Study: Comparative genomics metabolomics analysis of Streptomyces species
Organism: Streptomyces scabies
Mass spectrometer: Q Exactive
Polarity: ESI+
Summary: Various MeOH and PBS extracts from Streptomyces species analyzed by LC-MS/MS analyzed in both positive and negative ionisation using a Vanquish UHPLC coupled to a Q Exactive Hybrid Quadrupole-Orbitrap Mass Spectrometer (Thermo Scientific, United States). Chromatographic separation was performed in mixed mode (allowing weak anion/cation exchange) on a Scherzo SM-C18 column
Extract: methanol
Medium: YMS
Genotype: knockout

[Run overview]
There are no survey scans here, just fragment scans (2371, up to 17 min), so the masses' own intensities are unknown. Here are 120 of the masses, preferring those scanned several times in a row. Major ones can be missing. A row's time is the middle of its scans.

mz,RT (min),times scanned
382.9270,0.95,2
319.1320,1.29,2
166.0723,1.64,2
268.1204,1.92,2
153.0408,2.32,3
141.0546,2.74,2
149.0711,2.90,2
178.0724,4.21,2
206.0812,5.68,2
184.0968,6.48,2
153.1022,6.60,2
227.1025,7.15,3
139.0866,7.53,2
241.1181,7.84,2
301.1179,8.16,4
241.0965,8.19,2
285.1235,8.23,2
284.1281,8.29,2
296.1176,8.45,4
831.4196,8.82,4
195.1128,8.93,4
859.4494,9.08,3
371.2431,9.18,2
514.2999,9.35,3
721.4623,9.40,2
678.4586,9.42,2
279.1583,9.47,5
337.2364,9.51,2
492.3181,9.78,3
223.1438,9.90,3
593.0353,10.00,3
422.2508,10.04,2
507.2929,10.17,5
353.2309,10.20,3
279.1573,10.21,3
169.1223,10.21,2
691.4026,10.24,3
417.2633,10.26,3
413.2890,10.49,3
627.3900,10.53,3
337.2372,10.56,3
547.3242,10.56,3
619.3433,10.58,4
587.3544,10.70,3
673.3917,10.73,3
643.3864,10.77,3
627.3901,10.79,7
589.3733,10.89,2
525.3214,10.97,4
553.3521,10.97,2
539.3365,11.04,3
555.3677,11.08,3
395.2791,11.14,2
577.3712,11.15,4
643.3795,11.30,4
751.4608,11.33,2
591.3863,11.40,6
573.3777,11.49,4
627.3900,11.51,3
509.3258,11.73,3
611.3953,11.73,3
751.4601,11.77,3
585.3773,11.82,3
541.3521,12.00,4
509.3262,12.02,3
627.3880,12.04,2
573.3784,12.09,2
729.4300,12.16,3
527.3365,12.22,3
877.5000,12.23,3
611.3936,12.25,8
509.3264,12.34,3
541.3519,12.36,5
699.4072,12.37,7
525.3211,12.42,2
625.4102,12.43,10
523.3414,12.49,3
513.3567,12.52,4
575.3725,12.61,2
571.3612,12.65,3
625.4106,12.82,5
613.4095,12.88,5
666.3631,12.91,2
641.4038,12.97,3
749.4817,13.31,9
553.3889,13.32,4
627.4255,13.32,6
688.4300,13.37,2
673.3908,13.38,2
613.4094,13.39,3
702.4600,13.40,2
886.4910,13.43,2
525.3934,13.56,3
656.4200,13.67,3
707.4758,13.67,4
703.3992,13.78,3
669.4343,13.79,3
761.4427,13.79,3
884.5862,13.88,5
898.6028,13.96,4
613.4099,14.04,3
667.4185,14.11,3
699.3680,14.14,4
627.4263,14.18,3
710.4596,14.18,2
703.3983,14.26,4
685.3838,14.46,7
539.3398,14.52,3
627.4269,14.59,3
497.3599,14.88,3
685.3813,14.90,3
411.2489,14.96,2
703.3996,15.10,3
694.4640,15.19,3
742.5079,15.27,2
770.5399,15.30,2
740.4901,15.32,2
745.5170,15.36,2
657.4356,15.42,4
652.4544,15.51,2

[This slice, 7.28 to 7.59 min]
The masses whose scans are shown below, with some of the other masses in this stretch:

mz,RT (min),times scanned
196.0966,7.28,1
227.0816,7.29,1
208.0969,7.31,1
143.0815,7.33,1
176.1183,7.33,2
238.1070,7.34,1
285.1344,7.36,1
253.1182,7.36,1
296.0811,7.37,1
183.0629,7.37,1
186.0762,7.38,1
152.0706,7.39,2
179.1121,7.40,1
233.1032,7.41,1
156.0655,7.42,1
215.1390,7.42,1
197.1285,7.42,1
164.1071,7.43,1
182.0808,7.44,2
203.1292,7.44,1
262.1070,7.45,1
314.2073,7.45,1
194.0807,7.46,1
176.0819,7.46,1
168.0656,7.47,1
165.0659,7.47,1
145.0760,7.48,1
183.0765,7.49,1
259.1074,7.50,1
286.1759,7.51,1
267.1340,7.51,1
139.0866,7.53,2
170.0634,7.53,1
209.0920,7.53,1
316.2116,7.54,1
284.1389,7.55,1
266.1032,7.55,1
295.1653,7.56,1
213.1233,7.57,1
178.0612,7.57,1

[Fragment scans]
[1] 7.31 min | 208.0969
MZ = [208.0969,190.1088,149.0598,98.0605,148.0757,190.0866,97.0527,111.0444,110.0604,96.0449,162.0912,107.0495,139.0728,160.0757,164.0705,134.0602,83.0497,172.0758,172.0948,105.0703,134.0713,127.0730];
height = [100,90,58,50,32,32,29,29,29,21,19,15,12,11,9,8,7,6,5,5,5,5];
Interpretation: Ion C11H14NO3+, likely [M+H]+ of C11H13NO3; structure open. Confidence 0.96.
Fragment ions:
- 83.0497: C5H7O+
- 96.0449: C5H6NO+
- 98.0605: C5H8NO+
- 105.0703: C8H9+
- 107.0495: C7H7O+
- 110.0604: C6H8NO+ (loss of C5H6O2)
- 111.0444: C6H7O2+ (loss of C5H7NO)
- 134.0602: C8H8NO+ (loss of C3H6O2)
- 148.0757: C9H10NO+ (loss of C2H4O2)
- 149.0598: C9H9O2+ (loss of C2H5NO)
- 160.0757: C10H10NO+ (loss of CH4O2)
- 162.0912: C10H12NO+ (loss of CH2O2)
- 164.0705: C9H10NO2+ (loss of C2H4O)
- 172.0758: C11H10NO+ (loss of 2 H2O)
- 190.0866: C11H12NO2+ (loss of H2O)
- 208.0969: C11H14NO3+ (precursor)

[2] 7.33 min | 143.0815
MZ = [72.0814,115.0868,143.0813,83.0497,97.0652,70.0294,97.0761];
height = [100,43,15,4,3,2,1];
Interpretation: The ion is C6H11N2O2+. Confidence 1.00.
Fragment ions:
- 72.0814: C4H10N+ (loss of C2HNO2)
- 115.0868: C5H11N2O+ (loss of CO)
- 143.0813: C6H11N2O2+ (precursor)

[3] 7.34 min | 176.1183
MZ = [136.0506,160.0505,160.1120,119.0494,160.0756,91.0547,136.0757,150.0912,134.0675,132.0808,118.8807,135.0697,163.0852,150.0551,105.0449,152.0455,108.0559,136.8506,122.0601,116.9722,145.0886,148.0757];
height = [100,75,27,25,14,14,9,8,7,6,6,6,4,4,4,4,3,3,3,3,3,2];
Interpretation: The ion is C10H14N3+. This scan alone may not settle the call. Some main peaks are unassigned, so the spectrum may be mixed.

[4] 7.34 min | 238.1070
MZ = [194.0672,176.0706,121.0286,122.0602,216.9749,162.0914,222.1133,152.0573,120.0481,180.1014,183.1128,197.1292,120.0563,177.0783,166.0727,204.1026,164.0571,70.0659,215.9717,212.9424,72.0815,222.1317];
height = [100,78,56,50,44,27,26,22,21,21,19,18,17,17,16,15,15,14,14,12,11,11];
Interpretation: Low-mass fragments fit 166.0727 C6H8N5O+, 164.0571 C6H6N5O+, 122.0602 C7H8NO+, 120.0563 C6H6N3+. No formula scored well. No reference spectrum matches.

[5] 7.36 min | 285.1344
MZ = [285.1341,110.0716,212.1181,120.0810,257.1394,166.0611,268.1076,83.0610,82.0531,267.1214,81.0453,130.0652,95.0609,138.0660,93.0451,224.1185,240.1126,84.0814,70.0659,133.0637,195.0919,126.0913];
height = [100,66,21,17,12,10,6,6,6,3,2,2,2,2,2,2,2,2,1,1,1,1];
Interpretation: Ion C15H17N4O2+, likely [M+H]+ of C15H16N4O2; structure open. Confidence 0.85. Likely class: Carboxylic acids and derivatives.
Possible structures (probability):
- CYCLO(-HIS-PHE), O=C1NC(Cc2cnc[nH]2)C(=O)NC1Cc1ccccc1 as [M+H]+ 58%
- Phe-his, NC(Cc1ccccc1)C(=O)NC(Cc1cnc[nH]1)C(=O)O as [M+H-H2O]+ 9%
- something else 33%
Fragment ions:
- 83.0610: C4H7N2+
- 110.0716: C5H8N3+
- 120.0810: C8H10N+
- 166.0611: C7H8N3O2+
- 212.1181: C13H14N3+ (loss of C2H3NO2)
- 257.1394: C14H17N4O+ (loss of CO)
- 268.1076: C15H14N3O2+ (loss of NH3)
- 285.1341: C15H17N4O2+ (precursor)

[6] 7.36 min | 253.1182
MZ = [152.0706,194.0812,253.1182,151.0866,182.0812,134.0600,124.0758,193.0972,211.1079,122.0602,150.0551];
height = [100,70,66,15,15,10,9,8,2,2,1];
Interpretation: Ion C12H17N2O4+, likely [M+H]+ of C12H16N2O4; structure open. Confidence 0.97. Likely class: Pyridines and derivatives.
Possible structures for C12H16N2O4 [M+H]+ (probability):
- CC(=O)NCc1c(COC(C)=O)cnc(C)c1O (in silico) 20%
- CC(=O)NCc1c(CO)cnc(C)c1OC(C)=O 3%
- something else 77%
Fragment ions:
- 124.0758: C7H10NO+
- 134.0600: C8H8NO+
- 151.0866: C8H11N2O+
- 152.0706: C8H10NO2+
- 182.0812: C9H12NO3+ (loss of C3H5NO)
- 193.0972: C10H13N2O2+ (loss of C2H4O2)
- 194.0812: C10H12NO3+ (loss of C2H5NO)
- 253.1182: C12H17N2O4+ (precursor)

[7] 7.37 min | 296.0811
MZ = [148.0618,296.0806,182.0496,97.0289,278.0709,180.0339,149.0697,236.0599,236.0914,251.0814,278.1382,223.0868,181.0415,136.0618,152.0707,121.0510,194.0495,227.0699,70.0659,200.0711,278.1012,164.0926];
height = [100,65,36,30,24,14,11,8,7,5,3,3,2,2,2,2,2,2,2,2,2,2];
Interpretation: Tentative composition C11H14N5O3S+. Confidence 0.89.
Fragment ions:
- 97.0289: C5H5O2+
- 148.0618: C6H6N5+
- 149.0697: C6H7N5+•
- 180.0339: C6H6N5S+
- 182.0496: C6H8N5S+
- 236.0599: C9H10N5OS+ (loss of C2H4O2)
- 278.0709: C11H12N5O2S+ (loss of H2O)
- 296.0806: C11H14N5O3S+ (precursor)

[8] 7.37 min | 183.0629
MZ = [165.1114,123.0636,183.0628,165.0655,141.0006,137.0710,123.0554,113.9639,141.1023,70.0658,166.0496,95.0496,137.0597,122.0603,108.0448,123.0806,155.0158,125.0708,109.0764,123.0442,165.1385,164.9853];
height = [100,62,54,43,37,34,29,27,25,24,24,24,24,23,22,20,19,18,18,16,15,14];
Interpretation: Low-mass fragments fit 137.0710 C7H9N2O+, 125.0708 C6H9N2O+, 123.0554 C6H7N2O+, 109.0764 C6H9N2+, 108.0448 C6H6NO+. No formula scored well. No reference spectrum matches.

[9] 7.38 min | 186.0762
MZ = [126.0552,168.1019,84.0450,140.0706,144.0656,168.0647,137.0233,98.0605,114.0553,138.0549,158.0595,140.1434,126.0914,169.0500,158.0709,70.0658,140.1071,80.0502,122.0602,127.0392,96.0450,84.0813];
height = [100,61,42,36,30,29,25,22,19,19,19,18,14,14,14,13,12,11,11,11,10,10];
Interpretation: Ion C8H12NO4+, likely [M+H-2H2O]+ of C8H15NO6; structure open. This scan alone may not settle the call. Confidence 0.86.
Possible structures (probability):
- N-acetylglucosamine, CC(=O)NC1C(O)OC(CO)C(O)C1O as [M+H-2H2O]+ 20%
- N-Acetyl-D-Mannosamine, CC(=O)NC(C=O)C(O)C(O)C(O)CO as [M+H-2H2O]+ 16%
- CC(=O)NC1C2OCC(O2)C(O)C1O as [M+H-H2O]+ 6%
- 2-Acetamidoglucal, CC(=O)NC1=COC(CO)C(O)C1O as [M+H-H2O]+ 3%
- something else 55%
Fragment ions:
- 70.0658: C4H8N+
- 80.0502: C5H6N+
- 84.0450: C4H6NO+
- 84.0813: C5H10N+
- 96.0450: C5H6NO+ (loss of C3H6O3)
- 98.0605: C5H8NO+ (loss of C3H4O3)
- 114.0553: C5H8NO2+ (loss of C3H4O2)
- 122.0602: C7H8NO+ (loss of CH2O2 + H2O)
- 126.0552: C6H8NO2+ (loss of C2H4O2)
- 127.0392: C6H7O3+ (loss of C2H5NO)
- 137.0233: C7H5O3+
- 138.0549: C7H8NO2+ (loss of CH4O2)
- 140.0706: C7H10NO2+ (loss of CH2O2)
- 144.0656: C6H10NO3+ (loss of C2H2O)
- 169.0500: C8H9O4+ (loss of NH3)

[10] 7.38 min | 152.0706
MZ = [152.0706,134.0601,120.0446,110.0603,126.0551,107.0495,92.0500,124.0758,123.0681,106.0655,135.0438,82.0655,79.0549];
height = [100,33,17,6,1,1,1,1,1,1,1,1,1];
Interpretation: The ion is C8H10NO2+. Confidence 1.00.
Fragment ions:
- 110.0603: C6H8NO+ (loss of C2H2O)
- 120.0446: C7H6NO+ (loss of CH4O)
- 126.0551: C6H8NO2+ (loss of C2H2)
- 134.0601: C8H8NO+ (loss of H2O)
- 152.0706: C8H10NO2+ (precursor)

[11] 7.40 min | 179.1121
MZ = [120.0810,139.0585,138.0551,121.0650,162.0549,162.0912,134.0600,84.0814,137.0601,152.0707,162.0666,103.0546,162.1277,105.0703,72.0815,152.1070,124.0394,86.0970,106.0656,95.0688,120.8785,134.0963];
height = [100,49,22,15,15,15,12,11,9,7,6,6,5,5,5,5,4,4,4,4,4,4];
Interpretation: No formula scored well. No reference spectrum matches.

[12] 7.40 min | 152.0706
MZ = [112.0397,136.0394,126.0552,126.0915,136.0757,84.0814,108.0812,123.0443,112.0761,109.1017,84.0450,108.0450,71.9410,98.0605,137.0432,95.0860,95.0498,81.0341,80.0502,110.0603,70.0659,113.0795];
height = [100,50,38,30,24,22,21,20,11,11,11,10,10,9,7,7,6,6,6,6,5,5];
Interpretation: The ion is C8H10NO2+. Confidence 0.92.
Fragment ions:
- 70.0659: C4H8N+ (loss of C4H2O2)
- 80.0502: C5H6N+ (loss of C3H4O2)
- 81.0341: C5H5O+ (loss of C3H5NO)
- 84.0450: C4H6NO+ (loss of C4H4O)
- 95.0498: C6H7O+ (loss of C2H3NO)
- 98.0605: C5H8NO+ (loss of C3H2O)
- 108.0450: C6H6NO+ (loss of C2H4O)
- 108.0812: C7H10N+ (loss of CO2)
- 110.0603: C6H8NO+ (loss of C2H2O)
- 112.0397: C5H6NO2+ (loss of C3H4)
- 123.0443: C7H7O2+ (loss of CH3N)
- 126.0552: C6H8NO2+ (loss of C2H2)
- 136.0394: C7H6NO2+ (loss of CH4)

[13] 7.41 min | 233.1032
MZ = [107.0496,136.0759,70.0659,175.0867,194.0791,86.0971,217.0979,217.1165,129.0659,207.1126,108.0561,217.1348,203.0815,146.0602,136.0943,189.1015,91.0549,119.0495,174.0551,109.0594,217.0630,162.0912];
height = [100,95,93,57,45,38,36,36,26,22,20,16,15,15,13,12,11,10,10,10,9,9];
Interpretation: Low-mass fragments fit 162.0912 C10H12NO+, 136.0759 C8H10NO+, 129.0659 C5H9N2O2+, 108.0561 C5H6N3+, 86.0971 C5H12N+. Possible markers: 136.0759 (tyrosine immonium), 86.0971 (leucine or isoleucine immonium). No formula scored well. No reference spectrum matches.

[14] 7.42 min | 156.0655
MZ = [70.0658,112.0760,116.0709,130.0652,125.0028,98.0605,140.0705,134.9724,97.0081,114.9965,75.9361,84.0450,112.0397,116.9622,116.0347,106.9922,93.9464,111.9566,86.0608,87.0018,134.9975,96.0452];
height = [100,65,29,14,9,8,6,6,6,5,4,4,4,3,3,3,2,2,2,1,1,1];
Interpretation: Ion C7H10NO3+, likely [M+H]+ of C7H9NO3; structure open. Confidence 0.93.
Fragment ions:
- 70.0658: C4H8N+ (loss of C3H2O3)
- 98.0605: C5H8NO+ (loss of C2H2O2)
- 112.0760: C6H10NO+ (loss of CO2)

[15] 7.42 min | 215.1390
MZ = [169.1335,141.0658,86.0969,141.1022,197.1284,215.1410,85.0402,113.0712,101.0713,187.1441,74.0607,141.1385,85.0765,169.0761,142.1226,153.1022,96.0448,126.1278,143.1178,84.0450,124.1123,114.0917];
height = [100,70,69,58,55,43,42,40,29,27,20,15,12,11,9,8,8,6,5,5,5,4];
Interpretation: The ion is C10H19N2O3+. Confidence 1.00.
Fragment ions:
- 74.0607: C3H8NO+
- 84.0450: C4H6NO+
- 85.0402: C3H5N2O+
- 85.0765: C4H9N2+
- 86.0969: C5H12N+
- 96.0448: C5H6NO+
- 101.0713: C4H9N2O+
- 113.0712: C5H9N2O+
- 124.1123: C8H14N+ (loss of C2H5NO3)
- 126.1278: C8H16N+ (loss of C2H3NO3)
- 141.0658: C6H9N2O2+ (loss of C4H10O)
- 141.1022: C7H13N2O+ (loss of C3H6O2)
- 141.1385: C8H17N2+ (loss of C2H2O3)
- 142.1226: C8H16NO+ (loss of C2H3NO2)
- 143.1178: C7H15N2O+ (loss of C3H4O2)
- 153.1022: C8H13N2O+ (loss of C2H6O2)
- 169.1335: C9H17N2O+ (loss of CH2O2)
- 187.1441: C9H19N2O2+ (loss of CO)
- 197.1284: C10H17N2O2+ (loss of H2O)
- 215.1410: C10H19N2O3+ (precursor)

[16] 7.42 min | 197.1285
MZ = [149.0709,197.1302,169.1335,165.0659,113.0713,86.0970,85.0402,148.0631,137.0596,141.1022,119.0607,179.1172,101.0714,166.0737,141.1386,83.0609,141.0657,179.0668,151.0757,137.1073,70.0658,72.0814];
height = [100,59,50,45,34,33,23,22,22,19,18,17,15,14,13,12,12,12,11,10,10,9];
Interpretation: The ion is C10H17N2O2+. Confidence 1.00.
Fragment ions:
- 70.0658: C4H8N+
- 72.0814: C4H10N+
- 83.0609: C4H7N2+
- 85.0402: C3H5N2O+
- 86.0970: C5H12N+
- 101.0714: C4H9N2O+ (loss of C6H8O)
- 113.0713: C5H9N2O+ (loss of C5H8O)
- 119.0607: C7H7N2+
- 137.0596: C8H9O2+ (loss of C2H8N2)
- 137.1073: C8H13N2+ (loss of C2H4O2)
- 141.0657: C6H9N2O2+ (loss of C4H8)
- 141.1022: C7H13N2O+ (loss of C3H4O)
- 141.1386: C8H17N2+ (loss of C2O2)
- 149.0709: C8H9N2O+
- 169.1335: C9H17N2O+ (loss of CO)
- 179.1172: C10H15N2O+ (loss of H2O)
- 197.1302: C10H17N2O2+ (precursor)

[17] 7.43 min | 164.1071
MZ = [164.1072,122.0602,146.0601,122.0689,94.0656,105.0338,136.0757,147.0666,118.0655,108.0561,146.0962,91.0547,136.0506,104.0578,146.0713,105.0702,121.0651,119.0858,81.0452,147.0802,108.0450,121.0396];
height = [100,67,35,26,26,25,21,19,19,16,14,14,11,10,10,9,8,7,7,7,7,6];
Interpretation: Ion C10H14NO+, likely [M+H]+ of C10H13NO; structure open. Confidence 0.76.
Fragment ions:
- 91.0547: C7H7+ (loss of C3H7NO)
- 94.0656: C6H8N+ (loss of C4H6O)
- 105.0338: C7H5O+ (loss of C3H9N)
- 105.0702: C8H9+ (loss of C2H5NO)
- 108.0450: C6H6NO+ (loss of C4H8)
- 118.0655: C8H8N+ (loss of C2H6O)
- 119.0858: C9H11+ (loss of CH3NO)
- 121.0651: C8H9O+ (loss of C2H5N)
- 122.0602: C7H8NO+ (loss of C3H6)
- 136.0757: C8H10NO+ (loss of C2H4)
- 146.0962: C10H12N+ (loss of H2O)
- 147.0802: C10H11O+ (loss of NH3)
- 164.1072: C10H14NO+ (precursor)

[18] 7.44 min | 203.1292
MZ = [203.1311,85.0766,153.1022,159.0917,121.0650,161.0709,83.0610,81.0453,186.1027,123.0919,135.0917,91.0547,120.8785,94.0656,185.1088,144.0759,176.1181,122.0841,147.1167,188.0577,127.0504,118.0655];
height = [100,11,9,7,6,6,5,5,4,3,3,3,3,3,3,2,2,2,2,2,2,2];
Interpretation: Neutral losses: NH3 to 186.1027, HCN to 176.1181. Low-mass fragments fit 159.0917 C10H11N2+, 147.1167 C11H15+, 135.0917 C8H11N2+, 123.0919 C7H11N2+, 118.0655 C8H8N+, 94.0656 C6H8N+, 85.0766 C4H9N2+, 83.0610 C4H7N2+, 81.0453 C4H5N2+. Possible markers: 159.0917 (tryptophan immonium). No formula scored well. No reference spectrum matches.

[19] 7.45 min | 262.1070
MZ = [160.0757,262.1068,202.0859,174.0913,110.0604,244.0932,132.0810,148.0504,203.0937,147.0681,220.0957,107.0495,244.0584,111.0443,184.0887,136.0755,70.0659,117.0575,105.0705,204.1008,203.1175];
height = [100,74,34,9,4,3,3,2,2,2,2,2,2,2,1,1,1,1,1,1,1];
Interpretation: Tentative composition C14H16NO4+. Confidence 0.58.
Fragment ions:
- 110.0604: C6H8NO+
- 160.0757: C10H10NO+
- 174.0913: C11H12NO+ (loss of C3H4O3)
- 202.0859: C12H12NO2+ (loss of C2H4O2)
- 262.1068: C14H16NO4+ (precursor)

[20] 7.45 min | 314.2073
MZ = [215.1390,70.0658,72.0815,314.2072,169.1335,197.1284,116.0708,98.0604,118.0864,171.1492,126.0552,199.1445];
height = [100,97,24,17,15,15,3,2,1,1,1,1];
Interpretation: Ion C15H28N3O4+, likely [M+H]+ of C15H27N3O4; structure open. Confidence 0.99. Likely class: Carboxylic acids and derivatives.
Possible structures for C15H27N3O4 [M+H]+ (probability):
- Val-Pro-Val, CC(C)C(N)C(=O)N1CCCC1C(=O)NC(C(=O)O)C(C)C 22%
- Pro-Val-Val, CC(C)C(NC(=O)C(NC(=O)C1CCCN1)C(C)C)C(=O)O 8%
- Val-Val-Pro, CC(C)C(N)C(=O)NC(C(=O)N1CCCC1C(=O)O)C(C)C 6%
- something else 64%
Fragment ions:
- 70.0658: C4H8N+
- 72.0815: C4H10N+
- 169.1335: C9H17N2O+
- 197.1284: C10H17N2O2+
- 215.1390: C10H19N2O3+ (loss of C5H9NO)
- 314.2072: C15H28N3O4+ (precursor)

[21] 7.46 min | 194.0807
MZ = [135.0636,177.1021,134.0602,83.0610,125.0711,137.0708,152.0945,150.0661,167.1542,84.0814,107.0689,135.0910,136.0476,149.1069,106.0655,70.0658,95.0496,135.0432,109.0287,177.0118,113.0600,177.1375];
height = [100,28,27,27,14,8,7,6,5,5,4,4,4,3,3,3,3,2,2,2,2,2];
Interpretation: Neutral losses: C2H4O2 to 134.0602. Low-mass fragments fit 150.0661 C7H8N3O+, 137.0708 C7H9N2O+, 125.0711 C6H9N2O+, 83.0610 C4H7N2+. No formula scored well. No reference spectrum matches.

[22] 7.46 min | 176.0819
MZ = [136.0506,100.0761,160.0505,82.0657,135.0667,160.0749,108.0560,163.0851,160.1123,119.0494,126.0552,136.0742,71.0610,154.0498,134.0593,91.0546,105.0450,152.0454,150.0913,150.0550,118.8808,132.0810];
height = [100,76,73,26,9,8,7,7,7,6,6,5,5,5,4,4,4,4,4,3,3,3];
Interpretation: Ion C9H10N3O+, likely [M+H]+ of C9H9N3O; structure open. Confidence 0.96.
Fragment ions:
- 71.0610: C3H7N2+
- 82.0657: C5H8N+ (loss of C4H2N2O)
- 91.0546: C7H7+ (loss of C2H3N3O)
- 108.0560: C5H6N3+ (loss of C4H4O)
- 119.0494: C8H7O+ (loss of CH3N3)
- 136.0506: C6H6N3O+ (loss of C3H4)
- 160.0505: C8H6N3O+ (loss of CH4)

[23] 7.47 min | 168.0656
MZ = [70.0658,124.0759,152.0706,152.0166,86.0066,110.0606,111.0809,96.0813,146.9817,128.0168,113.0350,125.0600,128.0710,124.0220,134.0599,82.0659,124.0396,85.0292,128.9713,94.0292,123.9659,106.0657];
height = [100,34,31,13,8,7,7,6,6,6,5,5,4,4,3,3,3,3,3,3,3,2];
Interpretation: Ion C8H10NO3+, likely [M+H]+ of C8H9NO3; structure open. Confidence 0.98.
Fragment ions:
- 70.0658: C4H8N+ (loss of C4H2O3)
- 96.0813: C6H10N+ (loss of C2O3)
- 110.0606: C6H8NO+ (loss of C2H2O2)
- 124.0759: C7H10NO+ (loss of CO2)
- 125.0600: C7H9O2+ (loss of HNCO)

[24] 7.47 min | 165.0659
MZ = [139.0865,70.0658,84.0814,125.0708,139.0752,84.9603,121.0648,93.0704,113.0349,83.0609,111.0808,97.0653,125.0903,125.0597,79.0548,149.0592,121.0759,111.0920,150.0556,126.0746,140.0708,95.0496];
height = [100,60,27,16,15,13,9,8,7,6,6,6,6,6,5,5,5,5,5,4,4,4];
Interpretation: Tentative composition C8H9N2O2+. Some main peaks are unassigned, so the spectrum may be mixed.

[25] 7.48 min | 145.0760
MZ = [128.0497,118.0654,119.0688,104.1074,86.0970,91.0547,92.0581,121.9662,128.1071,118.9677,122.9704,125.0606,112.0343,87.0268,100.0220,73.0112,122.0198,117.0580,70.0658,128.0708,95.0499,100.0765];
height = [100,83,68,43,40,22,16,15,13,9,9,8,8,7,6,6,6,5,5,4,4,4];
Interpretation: Ion C9H9N2+, likely [M+H]+ of C9H8N2; structure open. Confidence 0.94.
Fragment ions:
- 91.0547: C7H7+ (loss of C2H2N2)
- 118.0654: C8H8N+ (loss of HCN)
- 128.0497: C9H6N+ (loss of NH3)

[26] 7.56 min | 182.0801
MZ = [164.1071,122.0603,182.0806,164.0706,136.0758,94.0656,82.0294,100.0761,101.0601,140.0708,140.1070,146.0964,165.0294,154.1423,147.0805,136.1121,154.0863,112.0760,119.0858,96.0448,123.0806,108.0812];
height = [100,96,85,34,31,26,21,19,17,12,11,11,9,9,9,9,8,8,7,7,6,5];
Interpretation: Neutral losses: H2O to 164.0706, C2H2O to 140.0708, CH2O2 to 136.0758, C2H4O2 to 122.0603. Low-mass fragments fit 154.0863 C8H12NO2+, 140.0708 C7H10NO2+, 136.0758 C8H10NO+, 123.0806 C8H11O+, 122.0603 C7H8NO+, 119.0858 C9H11+, 112.0760 C6H10NO+, 108.0812 C7H10N+, 101.0601 C5H9O2+, 100.0761 C5H10NO+, 96.0448 C5H6NO+, 94.0656 C6H8N+, 82.0294 C4H4NO+. Possible markers: 136.0758 (tyrosine immonium). No formula scored well. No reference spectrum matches.

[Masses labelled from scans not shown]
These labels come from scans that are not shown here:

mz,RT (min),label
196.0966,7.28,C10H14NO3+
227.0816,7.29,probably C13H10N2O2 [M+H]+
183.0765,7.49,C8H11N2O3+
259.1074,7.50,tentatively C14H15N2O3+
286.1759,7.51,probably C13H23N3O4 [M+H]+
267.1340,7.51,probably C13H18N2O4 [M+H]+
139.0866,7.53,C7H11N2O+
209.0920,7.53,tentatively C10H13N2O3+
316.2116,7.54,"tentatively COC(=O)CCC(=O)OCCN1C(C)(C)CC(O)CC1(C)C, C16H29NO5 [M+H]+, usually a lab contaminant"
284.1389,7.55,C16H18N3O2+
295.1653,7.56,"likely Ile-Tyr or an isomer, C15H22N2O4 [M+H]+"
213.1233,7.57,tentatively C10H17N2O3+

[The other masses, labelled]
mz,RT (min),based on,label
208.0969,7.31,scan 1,probably C11H13NO3 [M+H]+
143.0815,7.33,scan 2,C6H11N2O2+
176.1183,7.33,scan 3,probably C10H14N3+ (the spectrum may be mixed)
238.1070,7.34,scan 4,unassigned
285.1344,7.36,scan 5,probably C15H16N4O2 [M+H]+
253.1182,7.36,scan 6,probably C12H16N2O4 [M+H]+
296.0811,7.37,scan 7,tentatively C11H14N5O3S+
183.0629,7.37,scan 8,unassigned
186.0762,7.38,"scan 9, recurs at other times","probably C8H15NO6 [M+H-2H2O]+ (perhaps background, or a peak's tail)"
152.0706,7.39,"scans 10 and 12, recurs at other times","C8H10NO2+ (perhaps background, or a peak's tail)"
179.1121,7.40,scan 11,unassigned
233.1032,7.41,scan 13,unassigned
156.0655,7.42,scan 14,probably C7H9NO3 [M+H]+
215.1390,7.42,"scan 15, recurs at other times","C10H19N2O3+ (perhaps background, or a peak's tail)"
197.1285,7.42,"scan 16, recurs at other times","C10H17N2O2+ (perhaps background, or a peak's tail)"
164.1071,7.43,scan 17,probably C10H13NO [M+H]+
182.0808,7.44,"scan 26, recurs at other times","unassigned (perhaps background, or a peak's tail)"
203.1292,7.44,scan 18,unassigned
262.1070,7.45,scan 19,tentatively C14H16NO4+
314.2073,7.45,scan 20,probably C15H27N3O4 [M+H]+
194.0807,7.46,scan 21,unassigned
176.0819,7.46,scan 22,probably C9H9N3O [M+H]+
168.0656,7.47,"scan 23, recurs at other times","probably C8H9NO3 [M+H]+ (perhaps background, or a peak's tail)"
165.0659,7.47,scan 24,tentatively C8H9N2O2+ (the spectrum may be mixed)
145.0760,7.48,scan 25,probably C9H8N2 [M+H]+
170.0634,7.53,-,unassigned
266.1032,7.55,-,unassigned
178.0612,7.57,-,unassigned